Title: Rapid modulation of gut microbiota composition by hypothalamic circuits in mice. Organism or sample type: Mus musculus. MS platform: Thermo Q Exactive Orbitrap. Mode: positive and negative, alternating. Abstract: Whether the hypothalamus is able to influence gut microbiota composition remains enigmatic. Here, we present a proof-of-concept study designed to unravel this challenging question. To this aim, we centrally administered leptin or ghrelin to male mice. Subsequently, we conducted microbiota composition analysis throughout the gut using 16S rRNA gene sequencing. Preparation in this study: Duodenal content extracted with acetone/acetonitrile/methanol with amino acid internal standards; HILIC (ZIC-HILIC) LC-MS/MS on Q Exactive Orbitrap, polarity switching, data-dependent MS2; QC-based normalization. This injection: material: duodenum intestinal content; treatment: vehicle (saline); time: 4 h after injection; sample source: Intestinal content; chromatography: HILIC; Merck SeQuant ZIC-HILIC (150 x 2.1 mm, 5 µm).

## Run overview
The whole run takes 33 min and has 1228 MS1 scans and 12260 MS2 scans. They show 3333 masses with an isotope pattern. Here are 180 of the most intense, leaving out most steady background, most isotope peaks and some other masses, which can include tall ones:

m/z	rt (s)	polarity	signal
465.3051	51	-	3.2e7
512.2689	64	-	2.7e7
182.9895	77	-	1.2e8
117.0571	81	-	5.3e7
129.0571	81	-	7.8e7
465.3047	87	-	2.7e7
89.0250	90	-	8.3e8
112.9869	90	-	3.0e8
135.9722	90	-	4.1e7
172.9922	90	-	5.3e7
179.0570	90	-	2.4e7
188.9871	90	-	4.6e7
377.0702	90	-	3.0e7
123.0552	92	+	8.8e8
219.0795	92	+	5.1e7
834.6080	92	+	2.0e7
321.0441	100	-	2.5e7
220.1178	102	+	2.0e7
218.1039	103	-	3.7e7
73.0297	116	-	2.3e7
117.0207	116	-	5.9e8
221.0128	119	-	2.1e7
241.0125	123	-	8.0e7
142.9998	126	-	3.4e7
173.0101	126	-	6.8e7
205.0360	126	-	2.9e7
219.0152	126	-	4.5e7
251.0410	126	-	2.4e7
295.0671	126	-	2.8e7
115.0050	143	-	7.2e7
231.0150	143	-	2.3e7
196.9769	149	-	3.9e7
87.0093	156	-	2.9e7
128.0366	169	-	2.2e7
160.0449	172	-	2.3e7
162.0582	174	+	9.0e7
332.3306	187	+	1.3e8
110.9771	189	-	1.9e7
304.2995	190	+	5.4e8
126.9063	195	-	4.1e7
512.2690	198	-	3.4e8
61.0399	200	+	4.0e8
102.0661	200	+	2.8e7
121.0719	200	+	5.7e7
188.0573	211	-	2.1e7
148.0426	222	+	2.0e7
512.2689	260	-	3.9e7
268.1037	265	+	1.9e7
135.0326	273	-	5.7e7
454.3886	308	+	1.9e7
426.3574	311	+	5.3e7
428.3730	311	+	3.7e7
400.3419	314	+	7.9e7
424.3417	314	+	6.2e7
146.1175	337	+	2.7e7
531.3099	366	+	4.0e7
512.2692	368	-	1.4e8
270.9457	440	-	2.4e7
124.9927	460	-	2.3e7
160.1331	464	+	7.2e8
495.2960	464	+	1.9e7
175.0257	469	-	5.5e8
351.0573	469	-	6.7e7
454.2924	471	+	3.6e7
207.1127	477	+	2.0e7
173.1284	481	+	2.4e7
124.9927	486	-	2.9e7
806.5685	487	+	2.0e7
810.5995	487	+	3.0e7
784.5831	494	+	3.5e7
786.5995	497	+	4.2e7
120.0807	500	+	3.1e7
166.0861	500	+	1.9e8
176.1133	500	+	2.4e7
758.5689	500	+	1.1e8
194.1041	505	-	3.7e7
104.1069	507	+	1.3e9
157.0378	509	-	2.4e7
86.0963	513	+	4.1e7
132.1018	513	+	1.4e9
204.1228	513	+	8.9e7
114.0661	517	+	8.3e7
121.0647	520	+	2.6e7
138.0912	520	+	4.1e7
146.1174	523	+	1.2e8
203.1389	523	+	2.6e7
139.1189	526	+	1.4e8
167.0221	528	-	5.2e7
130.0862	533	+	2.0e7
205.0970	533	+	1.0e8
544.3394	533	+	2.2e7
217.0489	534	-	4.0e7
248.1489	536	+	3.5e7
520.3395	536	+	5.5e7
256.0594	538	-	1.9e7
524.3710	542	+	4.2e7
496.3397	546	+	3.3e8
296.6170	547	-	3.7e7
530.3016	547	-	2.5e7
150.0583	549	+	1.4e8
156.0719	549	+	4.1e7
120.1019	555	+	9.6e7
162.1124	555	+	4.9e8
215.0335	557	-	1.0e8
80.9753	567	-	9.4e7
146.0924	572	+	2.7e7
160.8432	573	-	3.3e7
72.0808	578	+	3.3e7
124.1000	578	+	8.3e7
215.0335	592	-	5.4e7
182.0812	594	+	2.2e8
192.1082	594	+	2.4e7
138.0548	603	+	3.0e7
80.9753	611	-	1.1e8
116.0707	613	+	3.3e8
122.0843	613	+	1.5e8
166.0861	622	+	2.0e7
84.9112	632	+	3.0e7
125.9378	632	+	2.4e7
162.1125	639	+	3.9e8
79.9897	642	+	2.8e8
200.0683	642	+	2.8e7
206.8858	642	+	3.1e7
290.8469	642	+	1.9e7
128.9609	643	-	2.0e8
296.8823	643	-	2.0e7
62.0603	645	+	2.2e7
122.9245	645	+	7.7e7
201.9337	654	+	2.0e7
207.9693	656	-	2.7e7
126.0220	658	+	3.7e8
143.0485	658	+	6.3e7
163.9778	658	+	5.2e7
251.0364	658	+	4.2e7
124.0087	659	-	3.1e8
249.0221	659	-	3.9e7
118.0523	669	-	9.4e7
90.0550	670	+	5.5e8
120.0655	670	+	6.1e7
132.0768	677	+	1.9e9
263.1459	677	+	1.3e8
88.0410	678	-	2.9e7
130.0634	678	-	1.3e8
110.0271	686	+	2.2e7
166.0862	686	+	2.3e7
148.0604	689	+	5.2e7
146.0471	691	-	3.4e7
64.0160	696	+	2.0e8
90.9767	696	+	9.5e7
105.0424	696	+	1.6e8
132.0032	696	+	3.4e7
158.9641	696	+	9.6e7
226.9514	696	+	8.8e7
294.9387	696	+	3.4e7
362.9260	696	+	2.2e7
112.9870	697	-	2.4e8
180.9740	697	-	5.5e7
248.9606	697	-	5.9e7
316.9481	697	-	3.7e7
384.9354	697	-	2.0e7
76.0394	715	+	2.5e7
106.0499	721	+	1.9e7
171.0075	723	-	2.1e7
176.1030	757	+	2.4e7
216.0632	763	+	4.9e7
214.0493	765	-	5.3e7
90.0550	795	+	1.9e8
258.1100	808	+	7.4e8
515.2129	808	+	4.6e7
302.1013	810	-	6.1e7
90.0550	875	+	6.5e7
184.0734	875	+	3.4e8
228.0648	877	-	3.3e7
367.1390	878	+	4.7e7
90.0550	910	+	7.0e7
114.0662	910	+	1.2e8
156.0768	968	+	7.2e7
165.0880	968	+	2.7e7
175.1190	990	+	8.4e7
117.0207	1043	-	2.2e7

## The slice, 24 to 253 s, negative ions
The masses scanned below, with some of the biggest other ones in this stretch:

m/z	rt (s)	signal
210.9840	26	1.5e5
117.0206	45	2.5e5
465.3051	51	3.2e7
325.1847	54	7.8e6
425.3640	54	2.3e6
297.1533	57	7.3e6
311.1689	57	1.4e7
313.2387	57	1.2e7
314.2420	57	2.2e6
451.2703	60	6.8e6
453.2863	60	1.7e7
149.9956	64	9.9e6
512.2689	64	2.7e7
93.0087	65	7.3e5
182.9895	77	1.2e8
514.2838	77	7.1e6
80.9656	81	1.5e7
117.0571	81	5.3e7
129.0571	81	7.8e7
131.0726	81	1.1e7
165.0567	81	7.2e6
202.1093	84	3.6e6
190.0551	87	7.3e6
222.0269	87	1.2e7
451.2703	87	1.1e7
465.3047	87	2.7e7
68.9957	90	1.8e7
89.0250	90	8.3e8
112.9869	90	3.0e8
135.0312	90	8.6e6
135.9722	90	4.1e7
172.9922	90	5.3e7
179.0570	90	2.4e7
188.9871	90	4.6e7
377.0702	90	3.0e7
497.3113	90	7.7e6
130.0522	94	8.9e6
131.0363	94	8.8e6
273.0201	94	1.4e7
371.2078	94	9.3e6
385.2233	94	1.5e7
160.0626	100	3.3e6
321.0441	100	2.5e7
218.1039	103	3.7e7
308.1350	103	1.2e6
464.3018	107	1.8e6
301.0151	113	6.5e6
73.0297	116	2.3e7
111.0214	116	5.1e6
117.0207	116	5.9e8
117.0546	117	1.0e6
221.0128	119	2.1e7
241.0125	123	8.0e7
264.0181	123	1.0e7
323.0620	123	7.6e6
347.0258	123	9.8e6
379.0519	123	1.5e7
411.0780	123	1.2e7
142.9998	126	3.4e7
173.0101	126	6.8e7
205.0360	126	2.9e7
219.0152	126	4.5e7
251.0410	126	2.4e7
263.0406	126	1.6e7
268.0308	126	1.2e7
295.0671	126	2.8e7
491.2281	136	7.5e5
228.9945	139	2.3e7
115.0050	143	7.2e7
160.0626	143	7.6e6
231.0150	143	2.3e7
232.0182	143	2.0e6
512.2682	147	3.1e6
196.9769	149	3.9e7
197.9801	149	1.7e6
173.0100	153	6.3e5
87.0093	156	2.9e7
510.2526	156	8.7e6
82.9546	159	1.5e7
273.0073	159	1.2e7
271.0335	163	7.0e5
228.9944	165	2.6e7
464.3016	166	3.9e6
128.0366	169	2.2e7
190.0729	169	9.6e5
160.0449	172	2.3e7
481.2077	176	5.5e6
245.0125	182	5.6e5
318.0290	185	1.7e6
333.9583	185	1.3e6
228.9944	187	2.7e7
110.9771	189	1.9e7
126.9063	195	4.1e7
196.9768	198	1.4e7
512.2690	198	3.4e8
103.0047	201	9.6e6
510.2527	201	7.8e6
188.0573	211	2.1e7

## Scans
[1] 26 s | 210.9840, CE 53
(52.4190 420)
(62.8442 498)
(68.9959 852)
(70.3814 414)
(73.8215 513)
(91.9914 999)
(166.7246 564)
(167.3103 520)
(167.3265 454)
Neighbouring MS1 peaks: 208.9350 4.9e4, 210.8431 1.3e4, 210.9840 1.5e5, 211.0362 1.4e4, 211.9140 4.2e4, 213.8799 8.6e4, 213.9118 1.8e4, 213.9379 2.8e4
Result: Tentative composition C4HF6O3-. This ion alone may not settle the call. Much of the strong signal is not assigned to this ion.

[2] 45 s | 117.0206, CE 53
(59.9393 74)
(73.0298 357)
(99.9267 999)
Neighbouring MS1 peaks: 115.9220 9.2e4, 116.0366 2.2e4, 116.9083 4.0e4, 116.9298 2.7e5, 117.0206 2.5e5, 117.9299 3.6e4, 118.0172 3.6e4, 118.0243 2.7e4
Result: Reads as inorganic or metal-containing ion. This scan alone may not settle the call. The spectrum may be mixed.

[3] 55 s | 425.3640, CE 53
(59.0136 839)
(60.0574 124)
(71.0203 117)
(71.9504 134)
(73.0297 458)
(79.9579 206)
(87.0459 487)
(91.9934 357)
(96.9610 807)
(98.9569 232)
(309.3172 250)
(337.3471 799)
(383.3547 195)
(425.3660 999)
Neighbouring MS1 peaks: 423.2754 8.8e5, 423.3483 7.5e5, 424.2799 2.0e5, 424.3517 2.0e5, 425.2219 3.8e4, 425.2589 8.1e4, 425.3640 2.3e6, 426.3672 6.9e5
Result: Likely formula C26H50O4 ([M-H]-, ion C26H49O4-).
Possible structures for C26H50O4 [M-H]- (probability):
  2-(acetyloxy)tetracosanoic acid, CCCCCCCCCCCCCCCCCCCCCCC(OC(C)=O)C(=O)O: 0.18
  2-acetyloxy-22-methyltricosanoic acid, CC(=O)OC(CCCCCCCCCCCCCCCCCCCC(C)C)C(=O)O: 0.04
  something else: 0.78
Peak assignments:
  425.3660 C26H49O4- precursor
  337.3471 C23H45O- (C3H4O3 lost)
  309.3172 C21H41O-
  87.0459 C4H7O2-
  73.0297 C3H5O2-
  59.0136 C2H3O2-

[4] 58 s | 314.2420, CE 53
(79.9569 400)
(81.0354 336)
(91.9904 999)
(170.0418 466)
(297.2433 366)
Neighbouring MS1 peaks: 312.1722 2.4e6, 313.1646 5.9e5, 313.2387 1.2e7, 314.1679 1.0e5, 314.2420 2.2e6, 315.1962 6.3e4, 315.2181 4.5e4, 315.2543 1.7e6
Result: Ion formula C18H33O4-; adduct and structure open. The selected precursor is its M+1 isotope peak.

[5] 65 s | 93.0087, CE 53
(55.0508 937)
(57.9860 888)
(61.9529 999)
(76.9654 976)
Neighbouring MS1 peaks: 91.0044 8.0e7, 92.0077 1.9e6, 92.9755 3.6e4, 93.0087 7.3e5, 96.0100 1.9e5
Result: Reads as inorganic or metal-containing ion.

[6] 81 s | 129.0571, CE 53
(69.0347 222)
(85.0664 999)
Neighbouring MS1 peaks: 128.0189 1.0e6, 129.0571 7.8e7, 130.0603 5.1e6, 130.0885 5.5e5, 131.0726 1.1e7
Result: Mass differences fit CO2 to 85.0664. By mass alone: 85.0664 C5H9O-, 69.0347 C4H5O-. Formula: undetermined. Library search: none.

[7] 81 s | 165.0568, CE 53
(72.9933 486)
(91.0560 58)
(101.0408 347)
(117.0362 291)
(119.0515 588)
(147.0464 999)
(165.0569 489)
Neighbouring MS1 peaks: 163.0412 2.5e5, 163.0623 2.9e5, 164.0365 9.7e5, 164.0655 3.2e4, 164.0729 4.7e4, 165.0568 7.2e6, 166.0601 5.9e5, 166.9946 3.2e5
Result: Mass differences fit H2O to 147.0464, CH2O2 to 119.0515, CH2O2 + H2O to 101.0408. By mass alone: 72.9933 C2HO3-. Formula: undetermined. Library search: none.

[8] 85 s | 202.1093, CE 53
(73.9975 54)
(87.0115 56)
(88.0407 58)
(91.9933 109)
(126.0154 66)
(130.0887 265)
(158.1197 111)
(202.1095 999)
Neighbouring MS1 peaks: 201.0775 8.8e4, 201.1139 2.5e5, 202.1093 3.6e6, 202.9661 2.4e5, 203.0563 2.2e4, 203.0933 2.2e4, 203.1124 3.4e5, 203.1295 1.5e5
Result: Mass differences fit CO2 to 158.1197. By mass alone: 88.0407 C3H6NO2-. Formula: undetermined. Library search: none.

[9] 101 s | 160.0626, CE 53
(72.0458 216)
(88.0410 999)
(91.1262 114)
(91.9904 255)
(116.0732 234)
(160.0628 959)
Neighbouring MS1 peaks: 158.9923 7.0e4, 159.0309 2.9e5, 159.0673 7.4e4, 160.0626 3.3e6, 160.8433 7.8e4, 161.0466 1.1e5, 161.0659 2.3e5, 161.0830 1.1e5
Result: Mass differences fit CO2 to 116.0732. By mass alone: 88.0410 C3H6NO2-, 72.0458 C3H6NO-. Formula: undetermined. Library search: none.

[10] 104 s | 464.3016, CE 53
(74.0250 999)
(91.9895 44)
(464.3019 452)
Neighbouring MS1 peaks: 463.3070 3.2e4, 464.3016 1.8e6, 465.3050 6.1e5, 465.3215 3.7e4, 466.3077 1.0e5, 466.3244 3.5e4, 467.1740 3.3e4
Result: Likely formula C26H43NO6 ([M-H]-, ion C26H42NO6-).
Possible structures for C26H43NO6 [M-H]- (probability):
  glycohyocholic acid, CC(CCC(=O)NCC(=O)O)C1CCC2C3C(O)C(O)C4CC(O)CCC4(C)C3CCC12C: 0.12
  glycocholic acid, CC(CCC(=O)NCC(=O)O)C1CCC2C3C(O)CC4CC(O)CCC4(C)C3CC(O)C12C: 0.07
  CC(CCC(=O)NCC(=O)O)C1CCC2C3CC(O)C4CC(O)CCC4(C)C3CC(O)C12C: 0.06
  CC(CCC(=O)NCC(=O)O)C1CCC2C3(O)CCC4CC(O)CCC4(C)C3CC(O)C12C: 0.05
  something else: 0.70
Peak assignments:
  464.3019 C26H42NO6- precursor
  74.0250 C2H4NO2-

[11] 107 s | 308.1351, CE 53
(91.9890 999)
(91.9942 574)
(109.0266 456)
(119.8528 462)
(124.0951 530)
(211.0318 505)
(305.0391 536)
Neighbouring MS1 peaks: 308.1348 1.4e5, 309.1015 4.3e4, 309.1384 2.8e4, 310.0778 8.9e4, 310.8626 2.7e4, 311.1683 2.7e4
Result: Ion formula C12H22NO8-; adduct and structure open. This scan alone may not settle the call. Much of the strong signal is not assigned to this ion.

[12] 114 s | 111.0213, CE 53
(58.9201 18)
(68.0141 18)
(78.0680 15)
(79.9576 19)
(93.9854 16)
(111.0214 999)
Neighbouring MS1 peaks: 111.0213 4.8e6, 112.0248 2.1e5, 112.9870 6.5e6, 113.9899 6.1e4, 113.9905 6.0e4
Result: Reads as inorganic or metal-containing ion.

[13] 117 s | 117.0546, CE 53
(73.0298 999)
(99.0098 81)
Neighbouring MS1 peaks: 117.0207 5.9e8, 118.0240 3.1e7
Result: Likely formula C5H10O3 ([M-H]-, ion C5H9O3-). The spectrum may be mixed.
Possible structures for C5H10O3 [M-H]- (probability):
  3-Hydroxy-2-methyl-[S-(R,R)]-butanoic acid, CC(O)C(C)C(=O)O: 0.32
  pent-1-ene-2,3,4-triol, C=C(O)C(O)C(C)O: 0.06
  2-methylbut-3-ene-1,2,3-triol, C=C(O)C(C)(O)CO: 0.05
  something else: 0.57
Peak assignments:
  73.0298 C3H5O2- (C2H4O lost)

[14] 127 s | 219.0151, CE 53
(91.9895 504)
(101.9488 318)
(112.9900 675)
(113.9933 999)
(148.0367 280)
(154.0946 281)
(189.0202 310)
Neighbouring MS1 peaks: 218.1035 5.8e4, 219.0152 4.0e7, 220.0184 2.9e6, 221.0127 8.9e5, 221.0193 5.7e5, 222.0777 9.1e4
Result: Ion formula C7H7O8-; adduct and structure open. This scan alone may not settle the call. Much of the strong signal is not assigned to this ion.

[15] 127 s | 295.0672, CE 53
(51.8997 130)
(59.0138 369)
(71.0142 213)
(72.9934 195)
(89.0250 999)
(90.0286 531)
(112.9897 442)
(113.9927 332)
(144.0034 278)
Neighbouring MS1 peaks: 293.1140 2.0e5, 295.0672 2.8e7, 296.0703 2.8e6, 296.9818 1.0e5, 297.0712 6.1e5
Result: Tentative composition C10H15O10-. This scan alone may not settle the call.
Peak assignments:
  89.0250 C3H5O3-
  72.9934 C2HO3-
  71.0142 C3H3O2-
  59.0138 C2H3O2-

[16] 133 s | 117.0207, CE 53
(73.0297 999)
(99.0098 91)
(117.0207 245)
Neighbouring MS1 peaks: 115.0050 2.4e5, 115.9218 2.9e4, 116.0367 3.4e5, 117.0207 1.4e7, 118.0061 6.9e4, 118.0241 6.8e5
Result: Tentative composition C5HN4-. This ion alone may not settle the call.

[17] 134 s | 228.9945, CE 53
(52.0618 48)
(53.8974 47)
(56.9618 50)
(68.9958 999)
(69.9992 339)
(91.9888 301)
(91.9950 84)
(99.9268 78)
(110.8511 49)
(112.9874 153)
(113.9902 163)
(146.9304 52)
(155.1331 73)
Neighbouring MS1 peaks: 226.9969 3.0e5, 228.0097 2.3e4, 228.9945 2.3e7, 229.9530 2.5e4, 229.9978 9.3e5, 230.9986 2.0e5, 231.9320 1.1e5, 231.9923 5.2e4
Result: Ion formula C4H3F6O4-; adduct and structure open. Class: Organooxygen compounds. This scan alone may not settle the call.
Peak assignments:
  68.9958 CF3-

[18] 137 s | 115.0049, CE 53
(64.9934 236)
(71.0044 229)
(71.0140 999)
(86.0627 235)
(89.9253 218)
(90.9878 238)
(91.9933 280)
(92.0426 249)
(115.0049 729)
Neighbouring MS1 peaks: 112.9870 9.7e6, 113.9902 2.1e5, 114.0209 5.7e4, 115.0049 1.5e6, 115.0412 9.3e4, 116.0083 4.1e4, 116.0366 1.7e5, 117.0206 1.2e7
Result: Mass differences fit CO2 to 71.0140. By mass alone: 71.0140 C3H3O2-. Formula: undetermined. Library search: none.

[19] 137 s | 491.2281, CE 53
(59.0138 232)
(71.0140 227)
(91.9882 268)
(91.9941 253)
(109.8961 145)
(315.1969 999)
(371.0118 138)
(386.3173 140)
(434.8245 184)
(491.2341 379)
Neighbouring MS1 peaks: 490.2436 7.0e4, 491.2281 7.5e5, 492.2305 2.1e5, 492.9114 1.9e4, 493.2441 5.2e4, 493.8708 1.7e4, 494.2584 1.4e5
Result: Tentative composition C26H35O9-. This scan alone may not settle the call.
Peak assignments:
  491.2341 C26H35O9- precursor
  315.1969 C20H27O3-
  71.0140 C3H3O2-
  59.0138 C2H3O2-

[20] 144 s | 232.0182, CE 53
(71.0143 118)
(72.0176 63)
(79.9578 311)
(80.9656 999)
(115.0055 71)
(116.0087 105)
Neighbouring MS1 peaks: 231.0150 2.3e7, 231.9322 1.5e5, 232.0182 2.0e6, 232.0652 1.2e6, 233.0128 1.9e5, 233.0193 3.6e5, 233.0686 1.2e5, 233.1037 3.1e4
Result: Reads as inorganic or metal-containing ion.

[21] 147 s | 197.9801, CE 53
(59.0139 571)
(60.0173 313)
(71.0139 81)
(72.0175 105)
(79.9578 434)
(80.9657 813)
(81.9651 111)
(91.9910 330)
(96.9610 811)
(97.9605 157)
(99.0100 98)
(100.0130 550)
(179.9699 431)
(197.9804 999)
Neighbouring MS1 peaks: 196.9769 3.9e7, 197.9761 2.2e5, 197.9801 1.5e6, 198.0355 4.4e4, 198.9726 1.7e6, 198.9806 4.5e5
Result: Reads as inorganic or metal-containing ion. This scan alone may not settle the call.

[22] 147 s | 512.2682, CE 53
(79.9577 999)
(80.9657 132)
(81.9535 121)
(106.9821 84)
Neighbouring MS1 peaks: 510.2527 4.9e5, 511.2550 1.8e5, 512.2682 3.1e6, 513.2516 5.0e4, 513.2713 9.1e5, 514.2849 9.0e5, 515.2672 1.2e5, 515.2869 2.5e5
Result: Likely formula C26H43NO7S ([M-H]-, ion C26H42NO7S-). Class: Steroids and steroid derivatives.
Possible structures for C26H43NO7S [M-H]- (probability):
  CC(C=CC(=O)NCCS(=O)(=O)O)C1CCC2C3C(O)C(O)C4CC(O)CCC4(C)C3CCC12C: 0.15
  CC(CCC(=O)NCCS(=O)(=O)O)C1CCC2C3C(O)C=C4CC(O)CCC4(C)C3CC(O)C12C (in silico): 0.03
  something else: 0.82
Peak assignments:
  80.9657 HO3S-

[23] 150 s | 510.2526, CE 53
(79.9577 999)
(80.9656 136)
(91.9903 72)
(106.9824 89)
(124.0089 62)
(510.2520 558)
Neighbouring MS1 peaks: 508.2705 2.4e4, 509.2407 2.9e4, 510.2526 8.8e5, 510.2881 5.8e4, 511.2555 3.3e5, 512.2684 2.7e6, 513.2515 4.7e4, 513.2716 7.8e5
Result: Tentative composition C26H40NO7S-.
Peak assignments:
  510.2520 C26H40NO7S- precursor
  80.9656 HO3S-

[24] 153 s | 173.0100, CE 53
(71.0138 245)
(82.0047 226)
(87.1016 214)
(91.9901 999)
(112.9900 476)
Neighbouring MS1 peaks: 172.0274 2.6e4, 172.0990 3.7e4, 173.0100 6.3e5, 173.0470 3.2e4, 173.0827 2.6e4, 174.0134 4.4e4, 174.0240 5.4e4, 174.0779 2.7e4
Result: Mass differences fit C2H4O2 to 112.9900. By mass alone: 71.0138 C3H3O2-. Formula: undetermined. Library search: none.

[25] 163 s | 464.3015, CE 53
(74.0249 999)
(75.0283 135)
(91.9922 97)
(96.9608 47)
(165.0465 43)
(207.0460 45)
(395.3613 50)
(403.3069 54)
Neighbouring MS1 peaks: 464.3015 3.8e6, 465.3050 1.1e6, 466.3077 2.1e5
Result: Likely formula C26H43NO6 ([M-H]-, ion C26H42NO6-). Class: Steroids and steroid derivatives.
Possible structures for C26H43NO6 [M-H]- (probability):
  glycohyocholic acid, CC(CCC(=O)NCC(=O)O)C1CCC2C3C(O)C(O)C4CC(O)CCC4(C)C3CCC12C: 0.08
  glycocholic acid, CC(CCC(=O)NCC(=O)O)C1CCC2C3C(O)CC4CC(O)CCC4(C)C3CC(O)C12C: 0.05
  CC(CCC(=O)NCC(=O)O)C1CCC2C3CC(O)C4CC(O)CCC4(C)C3CC(O)C12C: 0.04
  CC(CCC(=O)NCC(=O)O)C1CCC2C3(O)CCC4CC(O)CCC4(C)C3CC(O)C12C: 0.03
  something else: 0.80
Peak assignments:
  74.0249 C2H4NO2-

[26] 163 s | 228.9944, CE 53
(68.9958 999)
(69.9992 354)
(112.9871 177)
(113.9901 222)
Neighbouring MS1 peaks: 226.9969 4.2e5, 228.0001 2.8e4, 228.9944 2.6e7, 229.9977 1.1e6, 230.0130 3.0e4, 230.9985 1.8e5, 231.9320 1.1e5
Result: Ion formula C4H3F6O4-; adduct and structure open. This scan alone may not settle the call.
Peak assignments:
  68.9958 CF3-

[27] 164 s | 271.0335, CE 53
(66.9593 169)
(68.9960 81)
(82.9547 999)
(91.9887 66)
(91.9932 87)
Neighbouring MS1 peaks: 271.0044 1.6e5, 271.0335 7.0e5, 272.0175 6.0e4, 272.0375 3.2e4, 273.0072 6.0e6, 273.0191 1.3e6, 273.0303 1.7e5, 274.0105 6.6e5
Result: Reads as inorganic or metal-containing ion.

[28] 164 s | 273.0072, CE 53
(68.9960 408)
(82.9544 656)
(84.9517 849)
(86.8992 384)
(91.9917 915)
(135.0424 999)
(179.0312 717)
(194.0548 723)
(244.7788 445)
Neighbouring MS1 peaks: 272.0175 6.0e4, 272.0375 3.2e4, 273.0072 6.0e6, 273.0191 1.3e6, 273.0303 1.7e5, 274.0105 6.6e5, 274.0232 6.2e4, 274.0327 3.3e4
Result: Ion formula C10H9O7S-; adduct and structure open. This scan alone may not settle the call. Much of the strong signal is not assigned to this ion.

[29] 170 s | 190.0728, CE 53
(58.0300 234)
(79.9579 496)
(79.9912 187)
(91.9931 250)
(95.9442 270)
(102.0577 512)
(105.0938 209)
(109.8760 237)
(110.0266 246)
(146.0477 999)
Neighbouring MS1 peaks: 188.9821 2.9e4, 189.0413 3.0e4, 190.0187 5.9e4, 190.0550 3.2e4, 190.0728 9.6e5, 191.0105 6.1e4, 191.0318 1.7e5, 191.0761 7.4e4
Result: Mass differences fit C5H8O4 to 58.0300. By mass alone: 146.0477 C6H4N5-, 58.0300 C2H4NO-. Formula: undetermined. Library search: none.

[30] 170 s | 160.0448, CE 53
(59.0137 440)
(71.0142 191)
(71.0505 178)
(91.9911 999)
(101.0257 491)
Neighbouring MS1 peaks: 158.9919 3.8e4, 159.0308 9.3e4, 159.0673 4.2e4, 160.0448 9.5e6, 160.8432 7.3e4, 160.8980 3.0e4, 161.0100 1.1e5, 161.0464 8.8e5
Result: By mass alone: 71.0505 C4H7O-, 71.0142 C3H3O2-, 59.0137 C2H3O2-. Formula: undetermined. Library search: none.

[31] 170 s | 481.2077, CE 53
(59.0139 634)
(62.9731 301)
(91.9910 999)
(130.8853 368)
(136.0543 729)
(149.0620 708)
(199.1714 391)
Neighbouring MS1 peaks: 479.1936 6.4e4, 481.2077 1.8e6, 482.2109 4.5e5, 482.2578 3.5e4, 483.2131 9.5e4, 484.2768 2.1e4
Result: Ion formula C24H33O10-; adduct and structure open. This scan alone may not settle the call.

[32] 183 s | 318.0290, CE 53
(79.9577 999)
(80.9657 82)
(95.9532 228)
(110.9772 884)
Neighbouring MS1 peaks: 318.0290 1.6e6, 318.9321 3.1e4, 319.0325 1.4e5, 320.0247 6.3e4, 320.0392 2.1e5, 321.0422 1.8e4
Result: Reads as inorganic or metal-containing ion.

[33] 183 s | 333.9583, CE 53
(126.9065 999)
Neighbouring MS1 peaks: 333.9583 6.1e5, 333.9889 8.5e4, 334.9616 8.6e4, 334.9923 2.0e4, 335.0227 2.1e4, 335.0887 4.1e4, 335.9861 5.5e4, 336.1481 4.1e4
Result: Reads as inorganic or metal-containing ion.

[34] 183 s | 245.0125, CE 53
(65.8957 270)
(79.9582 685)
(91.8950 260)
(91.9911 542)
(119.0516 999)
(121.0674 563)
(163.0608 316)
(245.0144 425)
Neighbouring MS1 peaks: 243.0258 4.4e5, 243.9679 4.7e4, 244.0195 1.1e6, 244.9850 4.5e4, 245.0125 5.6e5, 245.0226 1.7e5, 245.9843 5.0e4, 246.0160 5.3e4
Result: Likely formula C9H10O6S ([M-H]-, ion C9H9O6S-).

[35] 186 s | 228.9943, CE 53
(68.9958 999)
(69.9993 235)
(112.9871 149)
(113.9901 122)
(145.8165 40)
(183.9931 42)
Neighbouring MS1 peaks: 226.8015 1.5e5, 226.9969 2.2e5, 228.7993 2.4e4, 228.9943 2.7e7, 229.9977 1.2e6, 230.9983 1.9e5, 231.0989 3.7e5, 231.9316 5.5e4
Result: Ion formula C4H3F6O4-; adduct and structure open. Class: Organooxygen compounds. This scan alone may not settle the call.
Peak assignments:
  68.9958 CF3-

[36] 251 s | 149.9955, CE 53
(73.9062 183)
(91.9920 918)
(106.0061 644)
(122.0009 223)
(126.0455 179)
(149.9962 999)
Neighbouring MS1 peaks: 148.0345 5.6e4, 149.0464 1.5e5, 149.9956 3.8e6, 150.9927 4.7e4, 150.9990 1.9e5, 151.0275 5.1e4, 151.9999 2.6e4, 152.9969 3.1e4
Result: Mass differences fit CO to 122.0009, CO2 to 106.0061. Formula: undetermined. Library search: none.

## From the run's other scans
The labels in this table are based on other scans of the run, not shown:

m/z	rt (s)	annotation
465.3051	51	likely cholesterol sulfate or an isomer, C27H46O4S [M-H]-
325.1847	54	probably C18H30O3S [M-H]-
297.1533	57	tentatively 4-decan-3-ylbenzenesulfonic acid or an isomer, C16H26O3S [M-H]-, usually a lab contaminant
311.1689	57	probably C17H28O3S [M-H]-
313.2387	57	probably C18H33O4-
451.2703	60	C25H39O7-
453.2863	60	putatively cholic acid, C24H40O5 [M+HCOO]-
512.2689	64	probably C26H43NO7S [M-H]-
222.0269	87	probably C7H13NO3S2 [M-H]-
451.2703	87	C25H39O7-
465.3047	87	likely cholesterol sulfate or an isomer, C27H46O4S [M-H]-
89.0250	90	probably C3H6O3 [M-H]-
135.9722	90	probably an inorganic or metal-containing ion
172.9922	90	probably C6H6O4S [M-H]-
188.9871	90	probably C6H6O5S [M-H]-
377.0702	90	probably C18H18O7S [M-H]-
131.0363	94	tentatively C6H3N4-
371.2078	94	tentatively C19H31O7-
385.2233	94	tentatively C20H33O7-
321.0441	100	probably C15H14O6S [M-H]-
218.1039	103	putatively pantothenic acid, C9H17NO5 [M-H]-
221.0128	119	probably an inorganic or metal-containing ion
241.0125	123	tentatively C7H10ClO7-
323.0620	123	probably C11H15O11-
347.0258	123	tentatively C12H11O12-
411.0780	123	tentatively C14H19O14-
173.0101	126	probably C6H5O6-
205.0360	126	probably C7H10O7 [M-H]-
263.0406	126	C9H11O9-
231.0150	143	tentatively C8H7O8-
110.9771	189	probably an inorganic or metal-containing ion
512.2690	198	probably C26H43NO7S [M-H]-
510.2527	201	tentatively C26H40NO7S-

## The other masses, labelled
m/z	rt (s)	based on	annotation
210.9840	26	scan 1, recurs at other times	tentatively C4HF6O3- (the spectrum may be mixed) (perhaps background, or a peak's tail)
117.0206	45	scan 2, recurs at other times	probably an inorganic or metal-containing ion (perhaps background, or a peak's tail)
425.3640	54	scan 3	probably C26H50O4 [M-H]-
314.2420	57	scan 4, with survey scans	probably an isotope peak of 313.2387
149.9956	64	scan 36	not assigned
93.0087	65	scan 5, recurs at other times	probably an inorganic or metal-containing ion (perhaps background, or a peak's tail)
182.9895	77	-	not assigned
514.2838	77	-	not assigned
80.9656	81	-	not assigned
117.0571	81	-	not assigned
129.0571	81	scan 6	not assigned
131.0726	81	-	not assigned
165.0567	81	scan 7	not assigned
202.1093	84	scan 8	not assigned
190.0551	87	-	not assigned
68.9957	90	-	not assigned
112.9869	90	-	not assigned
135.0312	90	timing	probably [M+HCOO]- of the molecule that gives 89.0250 (C3H6O3)
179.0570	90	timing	probably [2M-H]- of the molecule that gives 89.0250 (C3H6O3)
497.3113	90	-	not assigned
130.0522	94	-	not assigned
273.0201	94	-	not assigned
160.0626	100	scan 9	not assigned
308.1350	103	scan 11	probably C12H22NO8- (the spectrum may be mixed)
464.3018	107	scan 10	probably C26H43NO6 [M-H]-
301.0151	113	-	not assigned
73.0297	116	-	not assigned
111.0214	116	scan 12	probably an inorganic or metal-containing ion
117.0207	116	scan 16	tentatively C5HN4-
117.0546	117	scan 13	probably C5H10O3 [M-H]- (the spectrum may be mixed)
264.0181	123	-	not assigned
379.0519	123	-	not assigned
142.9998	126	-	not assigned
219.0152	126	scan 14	probably C7H7O8- (the spectrum may be mixed)
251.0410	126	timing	probably [M+HCOO]- of the molecule that gives 205.0360 (C7H10O7)
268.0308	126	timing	probably [M+NO3]- of the molecule that gives 205.0360 (C7H10O7)
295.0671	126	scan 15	tentatively C10H15O10-
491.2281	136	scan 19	tentatively C26H35O9-
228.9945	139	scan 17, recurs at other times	probably C4H3F6O4- (perhaps background, or a peak's tail)
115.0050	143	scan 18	not assigned
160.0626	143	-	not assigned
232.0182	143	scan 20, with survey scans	probably an isotope peak of 231.0150
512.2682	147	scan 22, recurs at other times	probably C26H43NO7S [M-H]- (perhaps background, or a peak's tail)
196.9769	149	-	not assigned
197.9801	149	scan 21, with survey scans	probably an isotope peak of 196.9769
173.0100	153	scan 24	not assigned
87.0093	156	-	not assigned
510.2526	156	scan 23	tentatively C26H40NO7S-
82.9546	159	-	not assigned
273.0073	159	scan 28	probably C10H9O7S- (the spectrum may be mixed)
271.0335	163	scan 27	probably an inorganic or metal-containing ion
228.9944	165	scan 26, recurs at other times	probably C4H3F6O4- (perhaps background, or a peak's tail)
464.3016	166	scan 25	probably C26H43NO6 [M-H]-
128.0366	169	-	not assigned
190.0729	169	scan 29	not assigned
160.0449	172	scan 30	not assigned
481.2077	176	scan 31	probably C24H33O10-
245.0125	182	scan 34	probably C9H10O6S [M-H]-
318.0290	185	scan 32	probably an inorganic or metal-containing ion
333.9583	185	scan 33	probably an inorganic or metal-containing ion
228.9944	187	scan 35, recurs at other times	probably C4H3F6O4- (perhaps background, or a peak's tail)
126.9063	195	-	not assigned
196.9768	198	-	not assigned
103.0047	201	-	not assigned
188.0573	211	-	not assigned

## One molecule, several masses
- At 90 s, 3 masses probably come from one molecule, C3H6O3: 89.0250 [M-H]-, 135.0312 [M+HCOO]- and 179.0570 [2M-H]-.
- At 126 s, 3 masses probably come from one molecule, C7H10O7: 205.0360 [M-H]-, 251.0410 [M+HCOO]- and 268.0308 [M+NO3]-.